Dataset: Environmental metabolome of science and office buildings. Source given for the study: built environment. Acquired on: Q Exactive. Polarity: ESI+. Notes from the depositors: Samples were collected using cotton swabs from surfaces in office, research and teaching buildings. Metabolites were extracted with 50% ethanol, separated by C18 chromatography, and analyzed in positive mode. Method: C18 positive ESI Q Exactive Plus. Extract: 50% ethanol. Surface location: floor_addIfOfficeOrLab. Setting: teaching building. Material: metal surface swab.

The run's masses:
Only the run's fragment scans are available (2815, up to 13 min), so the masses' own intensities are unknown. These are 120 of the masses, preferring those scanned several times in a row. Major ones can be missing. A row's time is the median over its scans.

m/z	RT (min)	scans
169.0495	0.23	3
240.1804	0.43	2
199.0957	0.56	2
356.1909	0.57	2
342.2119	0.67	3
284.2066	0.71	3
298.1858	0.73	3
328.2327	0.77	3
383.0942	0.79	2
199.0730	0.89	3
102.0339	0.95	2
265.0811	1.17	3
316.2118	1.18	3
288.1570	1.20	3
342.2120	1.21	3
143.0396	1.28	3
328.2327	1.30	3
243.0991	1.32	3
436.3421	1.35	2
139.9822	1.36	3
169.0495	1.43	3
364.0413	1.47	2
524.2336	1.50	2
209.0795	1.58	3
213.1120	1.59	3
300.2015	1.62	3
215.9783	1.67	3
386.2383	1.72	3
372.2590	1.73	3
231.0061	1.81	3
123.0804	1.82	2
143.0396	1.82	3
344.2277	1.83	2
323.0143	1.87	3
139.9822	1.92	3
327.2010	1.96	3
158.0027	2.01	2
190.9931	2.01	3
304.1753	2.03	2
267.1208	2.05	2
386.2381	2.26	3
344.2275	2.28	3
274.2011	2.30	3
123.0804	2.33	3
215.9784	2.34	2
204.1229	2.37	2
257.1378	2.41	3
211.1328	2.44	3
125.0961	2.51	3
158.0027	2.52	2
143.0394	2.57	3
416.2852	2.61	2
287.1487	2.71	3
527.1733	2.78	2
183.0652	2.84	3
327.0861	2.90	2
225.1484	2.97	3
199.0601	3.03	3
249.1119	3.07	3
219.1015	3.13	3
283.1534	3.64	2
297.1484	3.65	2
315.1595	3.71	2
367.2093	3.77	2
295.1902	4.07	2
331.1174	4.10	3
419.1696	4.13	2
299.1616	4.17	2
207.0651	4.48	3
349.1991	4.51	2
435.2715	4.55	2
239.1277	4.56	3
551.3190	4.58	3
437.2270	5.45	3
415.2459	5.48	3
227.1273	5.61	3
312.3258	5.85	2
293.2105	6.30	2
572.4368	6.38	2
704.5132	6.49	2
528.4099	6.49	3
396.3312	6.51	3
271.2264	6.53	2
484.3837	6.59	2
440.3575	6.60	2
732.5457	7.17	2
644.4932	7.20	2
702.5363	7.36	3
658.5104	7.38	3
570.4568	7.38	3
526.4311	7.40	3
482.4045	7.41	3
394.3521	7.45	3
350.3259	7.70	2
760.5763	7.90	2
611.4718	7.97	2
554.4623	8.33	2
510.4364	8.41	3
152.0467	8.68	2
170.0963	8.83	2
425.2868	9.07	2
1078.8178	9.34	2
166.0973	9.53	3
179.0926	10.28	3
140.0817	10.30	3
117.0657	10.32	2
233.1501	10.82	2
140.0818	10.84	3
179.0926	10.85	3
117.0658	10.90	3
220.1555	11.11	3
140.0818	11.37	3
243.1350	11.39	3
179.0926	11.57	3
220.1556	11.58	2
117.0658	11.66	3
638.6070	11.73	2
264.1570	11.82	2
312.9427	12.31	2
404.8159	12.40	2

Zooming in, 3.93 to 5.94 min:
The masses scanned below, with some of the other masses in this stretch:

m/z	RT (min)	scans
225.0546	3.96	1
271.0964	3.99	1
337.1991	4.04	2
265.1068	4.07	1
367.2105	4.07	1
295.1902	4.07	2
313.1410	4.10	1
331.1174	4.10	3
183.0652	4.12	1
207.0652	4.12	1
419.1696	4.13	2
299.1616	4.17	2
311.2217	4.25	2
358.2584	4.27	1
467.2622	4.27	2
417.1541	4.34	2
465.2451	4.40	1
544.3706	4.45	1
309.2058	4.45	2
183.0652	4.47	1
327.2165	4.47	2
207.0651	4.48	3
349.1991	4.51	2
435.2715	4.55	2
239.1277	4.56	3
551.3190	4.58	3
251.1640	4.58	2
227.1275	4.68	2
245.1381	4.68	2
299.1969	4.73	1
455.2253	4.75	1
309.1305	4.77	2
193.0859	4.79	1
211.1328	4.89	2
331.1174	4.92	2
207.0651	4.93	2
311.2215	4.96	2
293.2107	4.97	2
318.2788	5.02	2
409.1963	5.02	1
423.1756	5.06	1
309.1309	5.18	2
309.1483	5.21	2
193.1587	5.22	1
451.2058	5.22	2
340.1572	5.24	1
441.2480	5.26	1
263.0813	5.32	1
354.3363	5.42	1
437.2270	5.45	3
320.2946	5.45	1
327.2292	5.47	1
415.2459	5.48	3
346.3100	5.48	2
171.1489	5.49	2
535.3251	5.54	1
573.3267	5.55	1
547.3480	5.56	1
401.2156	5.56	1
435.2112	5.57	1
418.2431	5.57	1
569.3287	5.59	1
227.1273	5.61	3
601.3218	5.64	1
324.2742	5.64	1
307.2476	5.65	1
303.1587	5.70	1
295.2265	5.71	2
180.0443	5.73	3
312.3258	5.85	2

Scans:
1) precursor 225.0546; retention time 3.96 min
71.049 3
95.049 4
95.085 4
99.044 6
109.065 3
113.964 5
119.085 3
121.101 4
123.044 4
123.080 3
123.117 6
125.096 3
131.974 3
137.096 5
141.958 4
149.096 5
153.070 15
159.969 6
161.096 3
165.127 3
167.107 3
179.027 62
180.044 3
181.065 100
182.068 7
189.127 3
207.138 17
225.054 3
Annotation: Ion formula probably C14H9O3+. Confidence 0.90.
Peak assignments: 153.070 = C12H9+ (loss of C2O3) | 181.065 = C13H9O+ (loss of CO2) | 225.054 = C14H9O3+ precursor

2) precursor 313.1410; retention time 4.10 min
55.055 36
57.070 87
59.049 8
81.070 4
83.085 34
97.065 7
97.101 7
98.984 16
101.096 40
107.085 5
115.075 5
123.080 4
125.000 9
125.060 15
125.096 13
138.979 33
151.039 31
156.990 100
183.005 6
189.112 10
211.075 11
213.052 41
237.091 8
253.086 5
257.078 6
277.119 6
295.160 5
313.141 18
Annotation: Formula C12H25O7P ([M+H]+), rings plus double bonds: 1. No structure assigned.
Peak assignments: 55.055 = C4H7+ | 57.070 = C4H9+ | 59.049 = C3H7O+ | 81.070 = C6H9+ | 83.085 = C6H11+ | 97.065 = C6H9O+ | 97.101 = C7H13+ | 98.984 = H4O4P+ | 101.096 = C6H13O+ | 107.085 = C8H11+ | 115.075 = C6H11O2+ | 125.000 = C2H6O4P+ | 125.060 = C7H9O2+ | 125.096 = C8H13O+ | 138.979 = C2H4O5P+ | 151.039 = C8H7O3+ | 156.990 = C2H6O6P+ | 183.005 = C4H8O6P+ | 189.112 = C9H17O4+ | 213.052 = C6H14O6P+ | 257.078 = C8H18O7P+ (loss of C4H8) | 277.119 = C12H22O5P+ (loss of 2 H2O) | 313.141 = C12H26O7P+ precursor

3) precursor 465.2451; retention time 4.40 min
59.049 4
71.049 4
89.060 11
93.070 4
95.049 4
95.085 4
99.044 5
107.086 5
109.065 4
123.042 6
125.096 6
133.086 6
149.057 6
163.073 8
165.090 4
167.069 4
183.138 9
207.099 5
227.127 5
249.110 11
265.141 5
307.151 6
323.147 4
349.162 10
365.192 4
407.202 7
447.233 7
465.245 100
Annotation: Ion C23H38NaO8+, likely [M+Na]+ of C23H38O8; structure open. Confidence 0.94.
Peak assignments: 59.049 = C3H7O+ | 71.049 = C4H7O+ | 89.060 = C4H9O2+ | 93.070 = C7H9+ | 95.049 = C6H7O+ | 95.085 = C7H11+ | 99.044 = C5H7O2+ | 107.086 = C8H11+ | 109.065 = C7H9O+ | 123.042 = C5H8NaO2+ | 125.096 = C8H13O+ | 133.086 = C6H13O3+ | 149.057 = C7H10NaO2+ | 163.073 = C8H12NaO2+ | 165.090 = C10H13O2+ | 183.138 = C11H19O2+ | 207.099 = C10H16NaO3+ | 249.110 = C12H18NaO4+ | 265.141 = C13H22NaO4+ | 307.151 = C15H24NaO5+ | 323.147 = C15H24NaO6+ | 349.162 = C17H26NaO6+ | 465.245 = C23H38NaO8+ precursor

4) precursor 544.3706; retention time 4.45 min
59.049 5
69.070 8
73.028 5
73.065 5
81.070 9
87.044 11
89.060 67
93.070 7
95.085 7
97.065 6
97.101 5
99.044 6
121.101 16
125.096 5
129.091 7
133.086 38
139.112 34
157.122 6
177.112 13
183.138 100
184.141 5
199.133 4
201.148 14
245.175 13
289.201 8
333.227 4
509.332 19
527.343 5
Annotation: Ion C25H54NO11+, likely [M+NH4]+ of C25H50O11; structure open. Confidence 0.98.
Peak assignments: 59.049 = C3H7O+ | 69.070 = C5H9+ | 73.028 = C3H5O2+ | 73.065 = C4H9O+ | 81.070 = C6H9+ | 87.044 = C4H7O2+ | 89.060 = C4H9O2+ | 93.070 = C7H9+ | 95.085 = C7H11+ | 97.065 = C6H9O+ | 97.101 = C7H13+ | 99.044 = C5H7O2+ | 121.101 = C9H13+ | 125.096 = C8H13O+ | 129.091 = C7H13O2+ | 133.086 = C6H13O3+ | 139.112 = C9H15O+ | 157.122 = C9H17O2+ | 177.112 = C8H17O4+ | 183.138 = C11H19O2+ | 199.133 = C11H19O3+ | 201.148 = C11H21O3+ | 245.175 = C13H25O4+ | 289.201 = C15H29O5+ | 509.332 = C25H49O10+ (loss of H2O + NH3) | 527.343 = C25H51O11+ (loss of NH3)

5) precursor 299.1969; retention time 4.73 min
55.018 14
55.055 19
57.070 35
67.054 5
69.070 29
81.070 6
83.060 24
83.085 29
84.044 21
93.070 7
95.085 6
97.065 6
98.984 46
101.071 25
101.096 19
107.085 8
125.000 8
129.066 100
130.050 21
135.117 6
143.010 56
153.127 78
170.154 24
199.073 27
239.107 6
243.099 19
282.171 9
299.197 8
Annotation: Ion C15H27N2O4+, likely [M+H]+ of C15H26N2O4; structure open. Confidence 0.81. Class: Carboxylic acids and derivatives.
Peak assignments: 55.018 = C3H3O+ | 55.055 = C4H7+ | 57.070 = C4H9+ | 67.054 = C5H7+ | 69.070 = C5H9+ | 81.070 = C6H9+ | 83.060 = C4H7N2+ | 83.085 = C6H11+ | 84.044 = C4H6NO+ | 93.070 = C7H9+ | 95.085 = C7H11+ | 97.065 = C6H9O+ | 101.071 = C4H9N2O+ | 101.096 = C6H13O+ | 107.085 = C8H11+ | 129.066 = C5H9N2O2+ | 130.050 = C5H8NO3+ | 135.117 = C10H15+ | 153.127 = C10H17O+ | 170.154 = C10H20NO+ | 282.171 = C15H24NO4+ (loss of NH3) | 299.197 = C15H27N2O4+ precursor

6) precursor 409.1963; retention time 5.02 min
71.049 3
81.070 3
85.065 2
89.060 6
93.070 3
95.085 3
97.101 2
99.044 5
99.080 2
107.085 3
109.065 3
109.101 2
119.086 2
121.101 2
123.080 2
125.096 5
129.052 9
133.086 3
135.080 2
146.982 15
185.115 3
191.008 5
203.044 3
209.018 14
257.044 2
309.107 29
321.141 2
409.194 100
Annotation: Ion C16H35NaO8P+, likely [M+Na]+ of C16H35O8P; structure open. Confidence 0.93. Class: Organic phosphoric acids and derivatives.
Peak assignments: 71.049 = C4H7O+ | 81.070 = C6H9+ | 85.065 = C5H9O+ | 89.060 = C4H9O2+ | 93.070 = C7H9+ | 95.085 = C7H11+ | 97.101 = C7H13+ | 99.044 = C5H7O2+ | 99.080 = C6H11O+ | 107.085 = C8H11+ | 109.065 = C7H9O+ | 109.101 = C8H13+ | 119.086 = C9H11+ | 121.101 = C9H13+ | 123.080 = C8H11O+ | 125.096 = C8H13O+ | 129.052 = C4H10NaO3+ | 133.086 = C6H13O3+ | 135.080 = C9H11O+ | 146.982 = C2H5NaO4P+ | 185.115 = C8H18NaO3+ | 191.008 = C4H9NaO5P+ | 203.044 = C6H13NaO4P+ | 209.018 = C4H11NaO6P+ | 309.107 = C10H23NaO7P+ | 409.194 = C16H35NaO8P+ precursor
Chance of each structure for C16H35O8P [M+Na]+: CCCCOCCOP(=O)(OCCOCCO)OCCOCCCC (in silico), p=14% | bis[2-(2-butoxyethoxy)ethyl] hydrogen phosphate, CCCCOCCOCCOP(=O)(O)OCCOCCOCCCC, p=3% | other, p=83%

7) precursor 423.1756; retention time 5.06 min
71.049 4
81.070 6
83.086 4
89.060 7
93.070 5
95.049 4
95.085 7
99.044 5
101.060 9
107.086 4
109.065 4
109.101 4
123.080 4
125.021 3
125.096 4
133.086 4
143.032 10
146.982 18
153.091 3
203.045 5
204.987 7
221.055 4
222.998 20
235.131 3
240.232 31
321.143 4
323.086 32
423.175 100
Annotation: By mass alone: 153.091 C9H13O2+, 133.086 C6H13O3+, 125.096 C8H13O+, 123.080 C8H11O+, 109.101 C8H13+, 109.065 C7H9O+, 107.086 C8H11+, 101.060 C5H9O2+, 99.044 C5H7O2+, 95.085 C7H11+, 95.049 C6H7O+, 93.070 C7H9+, 89.060 C4H9O2+, 83.086 C6H11+, 81.070 C6H9+, 71.049 C4H7O+. Possible markers: 89.060 (polyethylene glycol unit).

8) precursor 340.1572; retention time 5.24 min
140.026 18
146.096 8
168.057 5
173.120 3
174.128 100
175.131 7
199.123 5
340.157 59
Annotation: Ion C20H23ClN3+, likely [M]+ of C20H23ClN3; structure open. Confidence 0.74.
Peak assignments: 140.026 = C7H7ClN+ | 146.096 = C10H12N+ | 168.057 = C9H11ClN+ | 174.128 = C12H16N+ | 199.123 = C13H15N2+ | 340.157 = C20H23ClN3+ precursor
Chance of each structure for C20H23ClN3 [M]+: CC[N+]1=C(C=NN(C)c2ccc(Cl)cc2)C(C)(C)c2ccccc21, p=32% | other, p=68%

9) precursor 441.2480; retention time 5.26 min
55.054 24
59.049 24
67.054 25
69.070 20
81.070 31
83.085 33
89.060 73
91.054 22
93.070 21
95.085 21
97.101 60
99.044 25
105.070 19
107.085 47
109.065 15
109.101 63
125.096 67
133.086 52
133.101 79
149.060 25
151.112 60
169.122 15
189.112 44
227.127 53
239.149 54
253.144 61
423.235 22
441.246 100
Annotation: Ion formula probably C23H37O8+. May be an in-source fragment. Confidence 0.68.
Peak assignments: 55.054 = C4H7+ | 59.049 = C3H7O+ | 67.054 = C5H7+ | 69.070 = C5H9+ | 81.070 = C6H9+ | 83.085 = C6H11+ | 89.060 = C4H9O2+ | 91.054 = C7H7+ | 93.070 = C7H9+ | 95.085 = C7H11+ | 97.101 = C7H13+ | 99.044 = C5H7O2+ | 105.070 = C8H9+ | 107.085 = C8H11+ | 109.065 = C7H9O+ | 109.101 = C8H13+ | 125.096 = C8H13O+ | 133.086 = C6H13O3+ | 133.101 = C10H13+ | 149.060 = C9H9O2+ | 151.112 = C10H15O+ | 169.122 = C10H17O2+ | 189.112 = C9H17O4+ | 227.127 = C12H19O4+ | 239.149 = C10H23O6+ | 253.144 = C14H21O4+ | 441.246 = C23H37O8+ precursor

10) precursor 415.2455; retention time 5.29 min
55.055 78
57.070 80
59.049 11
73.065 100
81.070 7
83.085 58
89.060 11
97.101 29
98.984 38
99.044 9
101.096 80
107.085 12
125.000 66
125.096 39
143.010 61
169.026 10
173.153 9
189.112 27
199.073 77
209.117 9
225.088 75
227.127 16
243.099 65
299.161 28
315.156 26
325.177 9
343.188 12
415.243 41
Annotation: Composition C18H40O8P+; not identified further. Confidence 0.93. Class: Organic phosphoric acids and derivatives.
Peak assignments: 55.055 = C4H7+ | 57.070 = C4H9+ | 59.049 = C3H7O+ | 73.065 = C4H9O+ | 81.070 = C6H9+ | 83.085 = C6H11+ | 89.060 = C4H9O2+ | 97.101 = C7H13+ | 98.984 = H4O4P+ | 99.044 = C5H7O2+ | 101.096 = C6H13O+ | 107.085 = C8H11+ | 125.000 = C2H6O4P+ | 125.096 = C8H13O+ | 143.010 = C2H8O5P+ | 169.026 = C4H10O5P+ | 173.153 = C10H21O2+ | 189.112 = C9H17O4+ | 199.073 = C6H16O5P+ | 209.117 = C12H17O3+ | 225.088 = C8H18O5P+ | 227.127 = C12H19O4+ | 243.099 = C8H20O6P+ | 299.161 = C12H28O6P+ | 315.156 = C12H28O7P+ | 325.177 = C14H30O6P+ (loss of C4H10O2) | 343.188 = C14H32O7P+ (loss of C4H8O) | 415.243 = C18H40O8P+ precursor

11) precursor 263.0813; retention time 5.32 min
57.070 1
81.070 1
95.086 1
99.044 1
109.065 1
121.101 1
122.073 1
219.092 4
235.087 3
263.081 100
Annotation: Ion C16H11N2O2+, likely [M+H]+ of C16H10N2O2; structure open. Confidence 0.96.
Peak assignments: 219.092 = C15H11N2+ (loss of CO2) | 235.087 = C15H11N2O+ (loss of CO) | 263.081 = C16H11N2O2+ precursor

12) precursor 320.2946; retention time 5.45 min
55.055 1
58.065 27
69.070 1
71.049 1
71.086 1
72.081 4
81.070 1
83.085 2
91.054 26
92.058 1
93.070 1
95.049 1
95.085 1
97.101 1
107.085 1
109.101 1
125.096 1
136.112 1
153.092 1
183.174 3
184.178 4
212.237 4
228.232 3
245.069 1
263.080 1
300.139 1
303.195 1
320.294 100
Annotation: Composition C21H38NO+; not identified further. Confidence 0.93. Class: Benzene and substituted derivatives.
Peak assignments: 58.065 = C3H8N+ | 72.081 = C4H10N+ | 83.085 = C6H11+ | 91.054 = C7H7+ | 95.085 = C7H11+ | 107.085 = C8H11+ | 183.174 = C12H23O+ | 212.237 = C14H30N+ | 228.232 = C14H30NO+ (loss of C7H8) | 320.294 = C21H38NO+ precursor
Chance of each structure for C21H38NO [M]+: benzyl-(2-hydroxydodecyl)-dimethylazanium, CCCCCCCCCCC(O)C[N+](C)(C)Cc1ccccc1, p=26% | benzyl-(12-hydroxydodecyl)-dimethylazanium, C[N+](C)(CCCCCCCCCCCCO)Cc1ccccc1, p=10% | other, p=64%

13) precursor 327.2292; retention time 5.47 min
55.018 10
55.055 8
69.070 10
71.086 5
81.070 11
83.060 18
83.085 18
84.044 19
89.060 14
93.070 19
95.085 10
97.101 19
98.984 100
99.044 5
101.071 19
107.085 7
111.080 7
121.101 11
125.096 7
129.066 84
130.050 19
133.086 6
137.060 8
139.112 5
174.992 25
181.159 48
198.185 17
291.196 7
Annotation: By mass alone: 139.112 C9H15O+, 133.086 C6H13O3+, 130.050 C5H8NO3+, 129.066 C5H9N2O2+, 125.096 C8H13O+, 121.101 C9H13+, 111.080 C7H11O+, 107.085 C8H11+, 101.071 C4H9N2O+, 99.044 C5H7O2+, 97.101 C7H13+, 95.085 C7H11+, 93.070 C7H9+, 89.060 C4H9O2+, 84.044 C4H6NO+, 83.085 C6H11+, 83.060 C4H7N2+, 81.070 C6H9+, 69.070 C5H9+, 55.055 C4H7+, 55.018 C3H3O+. Possible markers: 84.044 (glutamate or glutamine fragment).

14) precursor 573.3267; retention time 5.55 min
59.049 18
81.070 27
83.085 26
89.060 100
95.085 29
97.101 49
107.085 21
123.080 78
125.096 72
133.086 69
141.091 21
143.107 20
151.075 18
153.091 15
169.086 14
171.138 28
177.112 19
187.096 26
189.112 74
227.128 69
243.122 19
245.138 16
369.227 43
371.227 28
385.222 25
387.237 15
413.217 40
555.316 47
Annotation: Ion formula probably C29H49O11+. This ion alone may not settle the call. Confidence 0.71.
Peak assignments: 59.049 = C3H7O+ | 81.070 = C6H9+ | 83.085 = C6H11+ | 89.060 = C4H9O2+ | 95.085 = C7H11+ | 97.101 = C7H13+ | 107.085 = C8H11+ | 123.080 = C8H11O+ | 125.096 = C8H13O+ | 133.086 = C6H13O3+ | 141.091 = C8H13O2+ | 143.107 = C8H15O2+ | 151.075 = C9H11O2+ | 153.091 = C9H13O2+ | 169.086 = C9H13O3+ | 171.138 = C10H19O2+ | 177.112 = C8H17O4+ | 187.096 = C9H15O4+ | 189.112 = C9H17O4+ | 227.128 = C12H19O4+ | 243.122 = C12H19O5+ | 245.138 = C12H21O5+ | 369.227 = C20H33O6+ | 371.227 = C16H35O9+ | 385.222 = C20H33O7+ | 387.237 = C20H35O7+ | 413.217 = C21H33O8+ | 555.316 = C29H47O10+ (loss of H2O)

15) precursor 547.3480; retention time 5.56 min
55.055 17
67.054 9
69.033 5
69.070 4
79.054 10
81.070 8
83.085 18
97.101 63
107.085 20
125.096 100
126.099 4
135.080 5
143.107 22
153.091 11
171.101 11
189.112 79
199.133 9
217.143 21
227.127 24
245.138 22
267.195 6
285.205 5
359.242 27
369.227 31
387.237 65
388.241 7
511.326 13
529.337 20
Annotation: Ion C28H51O10+, likely [M+H]+ of C28H50O10; structure open. Confidence 0.85.
Peak assignments: 55.055 = C4H7+ | 67.054 = C5H7+ | 69.033 = C4H5O+ | 79.054 = C6H7+ | 81.070 = C6H9+ | 83.085 = C6H11+ | 97.101 = C7H13+ | 107.085 = C8H11+ | 125.096 = C8H13O+ | 135.080 = C9H11O+ | 143.107 = C8H15O2+ | 153.091 = C9H13O2+ | 171.101 = C9H15O3+ | 189.112 = C9H17O4+ | 199.133 = C11H19O3+ | 217.143 = C11H21O4+ | 227.127 = C12H19O4+ | 245.138 = C12H21O5+ | 267.195 = C16H27O3+ | 285.205 = C16H29O4+ | 359.242 = C19H35O6+ | 369.227 = C20H33O6+ | 387.237 = C20H35O7+ | 511.326 = C28H47O8+ (loss of 2 H2O) | 529.337 = C28H49O9+ (loss of H2O)

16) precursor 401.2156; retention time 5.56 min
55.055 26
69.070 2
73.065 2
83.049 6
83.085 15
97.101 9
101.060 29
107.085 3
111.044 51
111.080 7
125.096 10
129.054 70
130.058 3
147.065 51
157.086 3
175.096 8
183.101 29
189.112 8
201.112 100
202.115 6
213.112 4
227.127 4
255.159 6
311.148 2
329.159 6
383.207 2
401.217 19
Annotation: Composition C20H33O8+; not identified further. Confidence 0.91.
Peak assignments: 55.055 = C4H7+ | 83.049 = C5H7O+ | 83.085 = C6H11+ | 97.101 = C7H13+ | 101.060 = C5H9O2+ | 111.044 = C6H7O2+ | 111.080 = C7H11O+ | 125.096 = C8H13O+ | 129.054 = C6H9O3+ | 147.065 = C6H11O4+ | 175.096 = C8H15O4+ | 183.101 = C10H15O3+ | 189.112 = C9H17O4+ | 201.112 = C10H17O4+ | 227.127 = C12H19O4+ | 255.159 = C14H23O4+ | 329.159 = C16H25O7+ (loss of C4H8O) | 401.217 = C20H33O8+ precursor

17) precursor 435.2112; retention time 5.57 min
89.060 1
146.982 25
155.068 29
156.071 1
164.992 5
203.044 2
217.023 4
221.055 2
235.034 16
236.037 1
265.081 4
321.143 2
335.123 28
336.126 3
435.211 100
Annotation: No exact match. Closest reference: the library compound, CCCCOCCOP(=O)(OCCOCCCC)OCCOCCC(C)O ([M+Na]+ 437.2275), shifted by -2.0157 (-H2). That gives C18H37O8P ([M+Na]+). Suggests two fewer hydrogens (one more ring or double bond).
Peak assignments: 146.982 = C2H5NaO4P+ | 155.068 = C6H12NaO3+ | 164.992 = C2H7NaO5P+ | 203.044 = C6H13NaO4P+ | 217.023 = C6H11NaO5P+ | 221.055 = C6H15NaO5P+ | 235.034 = C6H13NaO6P+ | 321.143 = C12H27NaO6P+ | 335.123 = C12H25NaO7P+ | 435.211 = C18H37NaO8P+ precursor

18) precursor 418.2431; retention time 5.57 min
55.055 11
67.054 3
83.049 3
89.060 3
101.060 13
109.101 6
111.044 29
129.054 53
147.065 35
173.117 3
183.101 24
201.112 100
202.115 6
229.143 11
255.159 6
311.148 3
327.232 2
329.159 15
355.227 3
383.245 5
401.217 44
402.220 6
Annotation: Tentative: (AA-BD)2 cylic (C20H32O8, [M+NH4]+), O=C1CCCCC(=O)OCCCCOC(=O)CCCCC(=O)OCCCCO1, or a close isomer.
Peak assignments: 55.055 = C4H7+ | 83.049 = C5H7O+ | 101.060 = C5H9O2+ | 111.044 = C6H7O2+ | 129.054 = C6H9O3+ | 147.065 = C6H11O4+ | 183.101 = C10H15O3+ | 201.112 = C10H17O4+ | 255.159 = C14H23O4+ | 401.217 = C20H33O8+ (loss of NH3)

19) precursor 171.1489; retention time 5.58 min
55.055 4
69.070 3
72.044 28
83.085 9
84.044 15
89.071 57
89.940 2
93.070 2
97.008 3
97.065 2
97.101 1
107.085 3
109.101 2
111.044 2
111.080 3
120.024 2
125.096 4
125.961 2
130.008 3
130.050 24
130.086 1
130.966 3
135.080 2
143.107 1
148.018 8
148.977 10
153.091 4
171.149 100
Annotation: Ion C9H19N2O+, likely [M+H]+ of C9H18N2O; structure open. Confidence 0.91.
Peak assignments: 55.055 = C4H7+ | 69.070 = C5H9+ | 72.044 = C3H6NO+ (loss of C6H13N) | 83.085 = C6H11+ (loss of C3H8N2O) | 84.044 = C4H6NO+ (loss of C5H13N) | 89.071 = C3H9N2O+ (loss of C6H10) | 107.085 = C8H11+ | 111.080 = C7H11O+ (loss of C2H8N2) | 125.096 = C8H13O+ (loss of CH6N2) | 171.149 = C9H19N2O+ precursor
Chance of each structure for C9H18N2O [M+H]+: 3-Cyclohexyl-1,1-dimethylurea, CN(C)C(=O)NC1CCCCC1, p=14% | other, p=86%

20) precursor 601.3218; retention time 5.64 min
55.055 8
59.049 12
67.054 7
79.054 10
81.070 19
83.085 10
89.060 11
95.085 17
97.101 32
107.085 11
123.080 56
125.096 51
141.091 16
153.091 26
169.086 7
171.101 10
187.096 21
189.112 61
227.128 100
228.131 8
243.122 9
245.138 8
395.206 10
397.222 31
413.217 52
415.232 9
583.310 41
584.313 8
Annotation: Ion C30H49O12+, likely [M+H]+ of C30H48O12; structure open. Confidence 0.93.
Peak assignments: 55.055 = C4H7+ | 59.049 = C3H7O+ | 67.054 = C5H7+ | 79.054 = C6H7+ | 81.070 = C6H9+ | 83.085 = C6H11+ | 89.060 = C4H9O2+ | 95.085 = C7H11+ | 97.101 = C7H13+ | 107.085 = C8H11+ | 123.080 = C8H11O+ | 125.096 = C8H13O+ | 141.091 = C8H13O2+ | 153.091 = C9H13O2+ | 169.086 = C9H13O3+ | 171.101 = C9H15O3+ | 187.096 = C9H15O4+ | 189.112 = C9H17O4+ | 227.128 = C12H19O4+ | 243.122 = C12H19O5+ | 245.138 = C12H21O5+ | 395.206 = C21H31O7+ | 397.222 = C21H33O7+ | 413.217 = C21H33O8+ | 415.232 = C21H35O8+ | 583.310 = C30H47O11+ (loss of H2O)

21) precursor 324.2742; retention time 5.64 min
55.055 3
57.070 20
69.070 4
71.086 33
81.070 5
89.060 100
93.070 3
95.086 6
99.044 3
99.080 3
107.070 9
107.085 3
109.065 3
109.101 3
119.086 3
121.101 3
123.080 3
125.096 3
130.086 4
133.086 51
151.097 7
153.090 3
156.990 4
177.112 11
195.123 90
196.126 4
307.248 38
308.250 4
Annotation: Tentatively CCCCCCCCOCCOCCOCCOCCO (C16H34O5, [M+NH4]+). Confidence 0.65. Class: Organooxygen compounds.
Peak assignments: 57.070 = C4H9+ | 71.086 = C5H11+ | 81.070 = C6H9+ | 89.060 = C4H9O2+ | 95.086 = C7H11+ | 107.070 = C4H11O3+ | 133.086 = C6H13O3+ | 151.097 = C6H15O4+ | 177.112 = C8H17O4+ | 195.123 = C8H19O5+ | 307.248 = C16H35O5+ (loss of NH3)
Chance of each structure for C16H34O5 [M+NH4]+: CCCCCCCCOCCOCCOCCOCCO, p=65% | other, p=35%

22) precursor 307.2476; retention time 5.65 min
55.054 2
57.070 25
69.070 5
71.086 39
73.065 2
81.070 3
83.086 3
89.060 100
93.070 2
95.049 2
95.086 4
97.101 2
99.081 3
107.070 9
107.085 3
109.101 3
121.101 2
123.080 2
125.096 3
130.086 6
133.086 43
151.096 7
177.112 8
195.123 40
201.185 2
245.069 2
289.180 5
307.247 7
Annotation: Appears at about the same time as scan 21, and the two masses fit one molecule, C16H34O5, as [M+NH4]+ there and [M+H]+ here. The ion is then C16H35O5+.
Peak assignments: 55.054 = C4H7+ | 57.070 = C4H9+ | 69.070 = C5H9+ | 71.086 = C5H11+ | 73.065 = C4H9O+ | 83.086 = C6H11+ | 89.060 = C4H9O2+ | 97.101 = C7H13+ | 107.070 = C4H11O3+ | 133.086 = C6H13O3+ | 151.096 = C6H15O4+ | 177.112 = C8H17O4+ | 195.123 = C8H19O5+ | 201.185 = C12H25O2+ | 307.247 = C16H35O5+ precursor

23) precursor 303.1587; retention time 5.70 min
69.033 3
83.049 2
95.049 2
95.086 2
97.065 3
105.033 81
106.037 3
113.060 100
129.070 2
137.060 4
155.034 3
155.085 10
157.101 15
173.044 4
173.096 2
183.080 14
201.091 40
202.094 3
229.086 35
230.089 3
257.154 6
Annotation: Composition C18H23O4+; not identified further. Confidence 1.00.
Peak assignments: 105.033 = C7H5O+ | 113.060 = C6H9O2+ | 137.060 = C8H9O2+ | 155.085 = C12H11+ | 157.101 = C12H13+ | 183.080 = C13H11O+ | 201.091 = C13H13O2+ | 229.086 = C14H13O3+ (loss of C4H10O) | 257.154 = C17H21O2+ (loss of CH2O2)

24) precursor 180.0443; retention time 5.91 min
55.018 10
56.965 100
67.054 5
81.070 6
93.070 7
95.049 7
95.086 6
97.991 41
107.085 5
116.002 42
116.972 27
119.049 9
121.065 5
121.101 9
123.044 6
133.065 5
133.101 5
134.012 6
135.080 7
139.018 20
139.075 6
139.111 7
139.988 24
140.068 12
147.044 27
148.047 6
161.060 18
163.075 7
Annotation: By mass alone: 67.054 C5H7+, 55.018 C3H3O+.

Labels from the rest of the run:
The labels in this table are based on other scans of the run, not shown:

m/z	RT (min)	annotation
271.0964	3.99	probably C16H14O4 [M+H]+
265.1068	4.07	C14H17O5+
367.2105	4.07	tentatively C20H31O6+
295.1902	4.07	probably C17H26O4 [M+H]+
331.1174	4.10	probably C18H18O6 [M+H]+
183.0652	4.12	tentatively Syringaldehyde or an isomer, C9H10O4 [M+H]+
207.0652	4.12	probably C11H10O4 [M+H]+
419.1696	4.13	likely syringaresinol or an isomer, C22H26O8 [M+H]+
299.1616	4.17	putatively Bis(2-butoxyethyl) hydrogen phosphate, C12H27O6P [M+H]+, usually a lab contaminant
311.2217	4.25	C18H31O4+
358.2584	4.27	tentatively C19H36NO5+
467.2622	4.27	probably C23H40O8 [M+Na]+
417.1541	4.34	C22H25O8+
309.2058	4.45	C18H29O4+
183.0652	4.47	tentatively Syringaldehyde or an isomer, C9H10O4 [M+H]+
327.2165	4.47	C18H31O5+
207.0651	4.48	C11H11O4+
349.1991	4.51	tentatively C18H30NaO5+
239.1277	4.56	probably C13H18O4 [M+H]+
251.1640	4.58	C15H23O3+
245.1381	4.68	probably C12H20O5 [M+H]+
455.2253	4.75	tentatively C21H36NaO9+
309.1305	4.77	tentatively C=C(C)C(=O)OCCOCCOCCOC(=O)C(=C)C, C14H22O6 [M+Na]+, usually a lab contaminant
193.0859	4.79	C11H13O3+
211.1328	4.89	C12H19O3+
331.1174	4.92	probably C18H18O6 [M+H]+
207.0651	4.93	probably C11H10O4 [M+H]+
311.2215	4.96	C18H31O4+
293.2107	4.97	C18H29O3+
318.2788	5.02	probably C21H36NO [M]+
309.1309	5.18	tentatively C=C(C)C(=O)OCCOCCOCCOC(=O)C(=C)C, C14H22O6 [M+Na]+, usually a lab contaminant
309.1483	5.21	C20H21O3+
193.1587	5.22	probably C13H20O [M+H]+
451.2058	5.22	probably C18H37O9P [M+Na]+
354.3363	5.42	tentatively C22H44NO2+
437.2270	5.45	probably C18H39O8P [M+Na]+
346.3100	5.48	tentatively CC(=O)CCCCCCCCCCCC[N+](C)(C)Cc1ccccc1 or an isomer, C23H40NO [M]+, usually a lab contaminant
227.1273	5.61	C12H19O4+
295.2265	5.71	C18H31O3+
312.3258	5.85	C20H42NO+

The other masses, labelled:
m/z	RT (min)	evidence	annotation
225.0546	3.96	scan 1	tentatively C14H9O3+
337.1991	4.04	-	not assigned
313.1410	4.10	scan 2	probably C12H25O7P [M+H]+
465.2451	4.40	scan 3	probably C23H38O8 [M+Na]+
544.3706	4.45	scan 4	probably C25H50O11 [M+NH4]+
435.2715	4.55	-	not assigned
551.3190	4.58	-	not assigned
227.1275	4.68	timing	probably [M+H-H2O]+ of the molecule that gives 245.1381 (C12H20O5)
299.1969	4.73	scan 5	probably C15H26N2O4 [M+H]+
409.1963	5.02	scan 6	probably C16H35O8P [M+Na]+
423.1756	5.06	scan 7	not assigned
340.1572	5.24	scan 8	probably C20H23ClN3 [M]+
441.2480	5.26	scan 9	tentatively C23H37O8+
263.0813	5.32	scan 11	probably C16H10N2O2 [M+H]+
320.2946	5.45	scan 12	C21H38NO+
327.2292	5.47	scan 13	not assigned
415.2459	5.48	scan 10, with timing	probably [M+H]+ of the molecule that gives 437.2270 (C18H39O8P)
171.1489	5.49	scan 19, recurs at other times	probably C9H18N2O [M+H]+ (perhaps background, or a peak's tail)
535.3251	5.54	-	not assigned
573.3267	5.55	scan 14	tentatively C29H49O11+
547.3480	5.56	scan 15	probably C28H50O10 [M+H]+
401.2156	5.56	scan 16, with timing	probably [M+H]+ of the molecule that gives 418.2431 (tentatively (AA-BD)2 cylic or an isomer), usually a lab contaminant
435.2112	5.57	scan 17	probably C18H37O8P [M+Na]+
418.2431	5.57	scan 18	tentatively (AA-BD)2 cylic or an isomer, C20H32O8 [M+NH4]+, usually a lab contaminant
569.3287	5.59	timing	probably [M+Na]+ of the molecule that gives 547.3480 (C28H50O10)
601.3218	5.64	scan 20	probably C30H48O12 [M+H]+
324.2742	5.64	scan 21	tentatively CCCCCCCCOCCOCCOCCOCCO, C16H34O5 [M+NH4]+, usually a lab contaminant
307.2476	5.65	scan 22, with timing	probably [M+H]+ of the molecule that gives 324.2742 (tentatively CCCCCCCCOCCOCCOCCOCCO), usually a lab contaminant
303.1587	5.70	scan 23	C18H23O4+
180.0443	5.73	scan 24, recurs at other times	not assigned (perhaps background, or a peak's tail)

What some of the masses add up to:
- At 4.68 min, 2 masses probably come from one molecule, C12H20O5: 245.1381 [M+H]+ and 227.1275 [M+H-H2O]+.
- At 5.45 min, 2 masses probably come from one molecule, C18H39O8P: 437.2270 [M+Na]+ and 415.2459 [M+H]+.
- At 5.56 min, 2 masses probably come from one molecule, C28H50O10: 547.3480 [M+H]+ and 569.3287 [M+Na]+.
- At 5.57 min, 2 masses probably come from one molecule, tentatively (AA-BD)2 cylic or an isomer (C20H32O8), usually a lab contaminant: 418.2431 [M+NH4]+ and 401.2156 [M+H]+.
- At 5.64 min, 2 masses probably come from one molecule, tentatively CCCCCCCCOCCOCCOCCOCCO (C16H34O5), usually a lab contaminant: 324.2742 [M+NH4]+ and 307.2476 [M+H]+.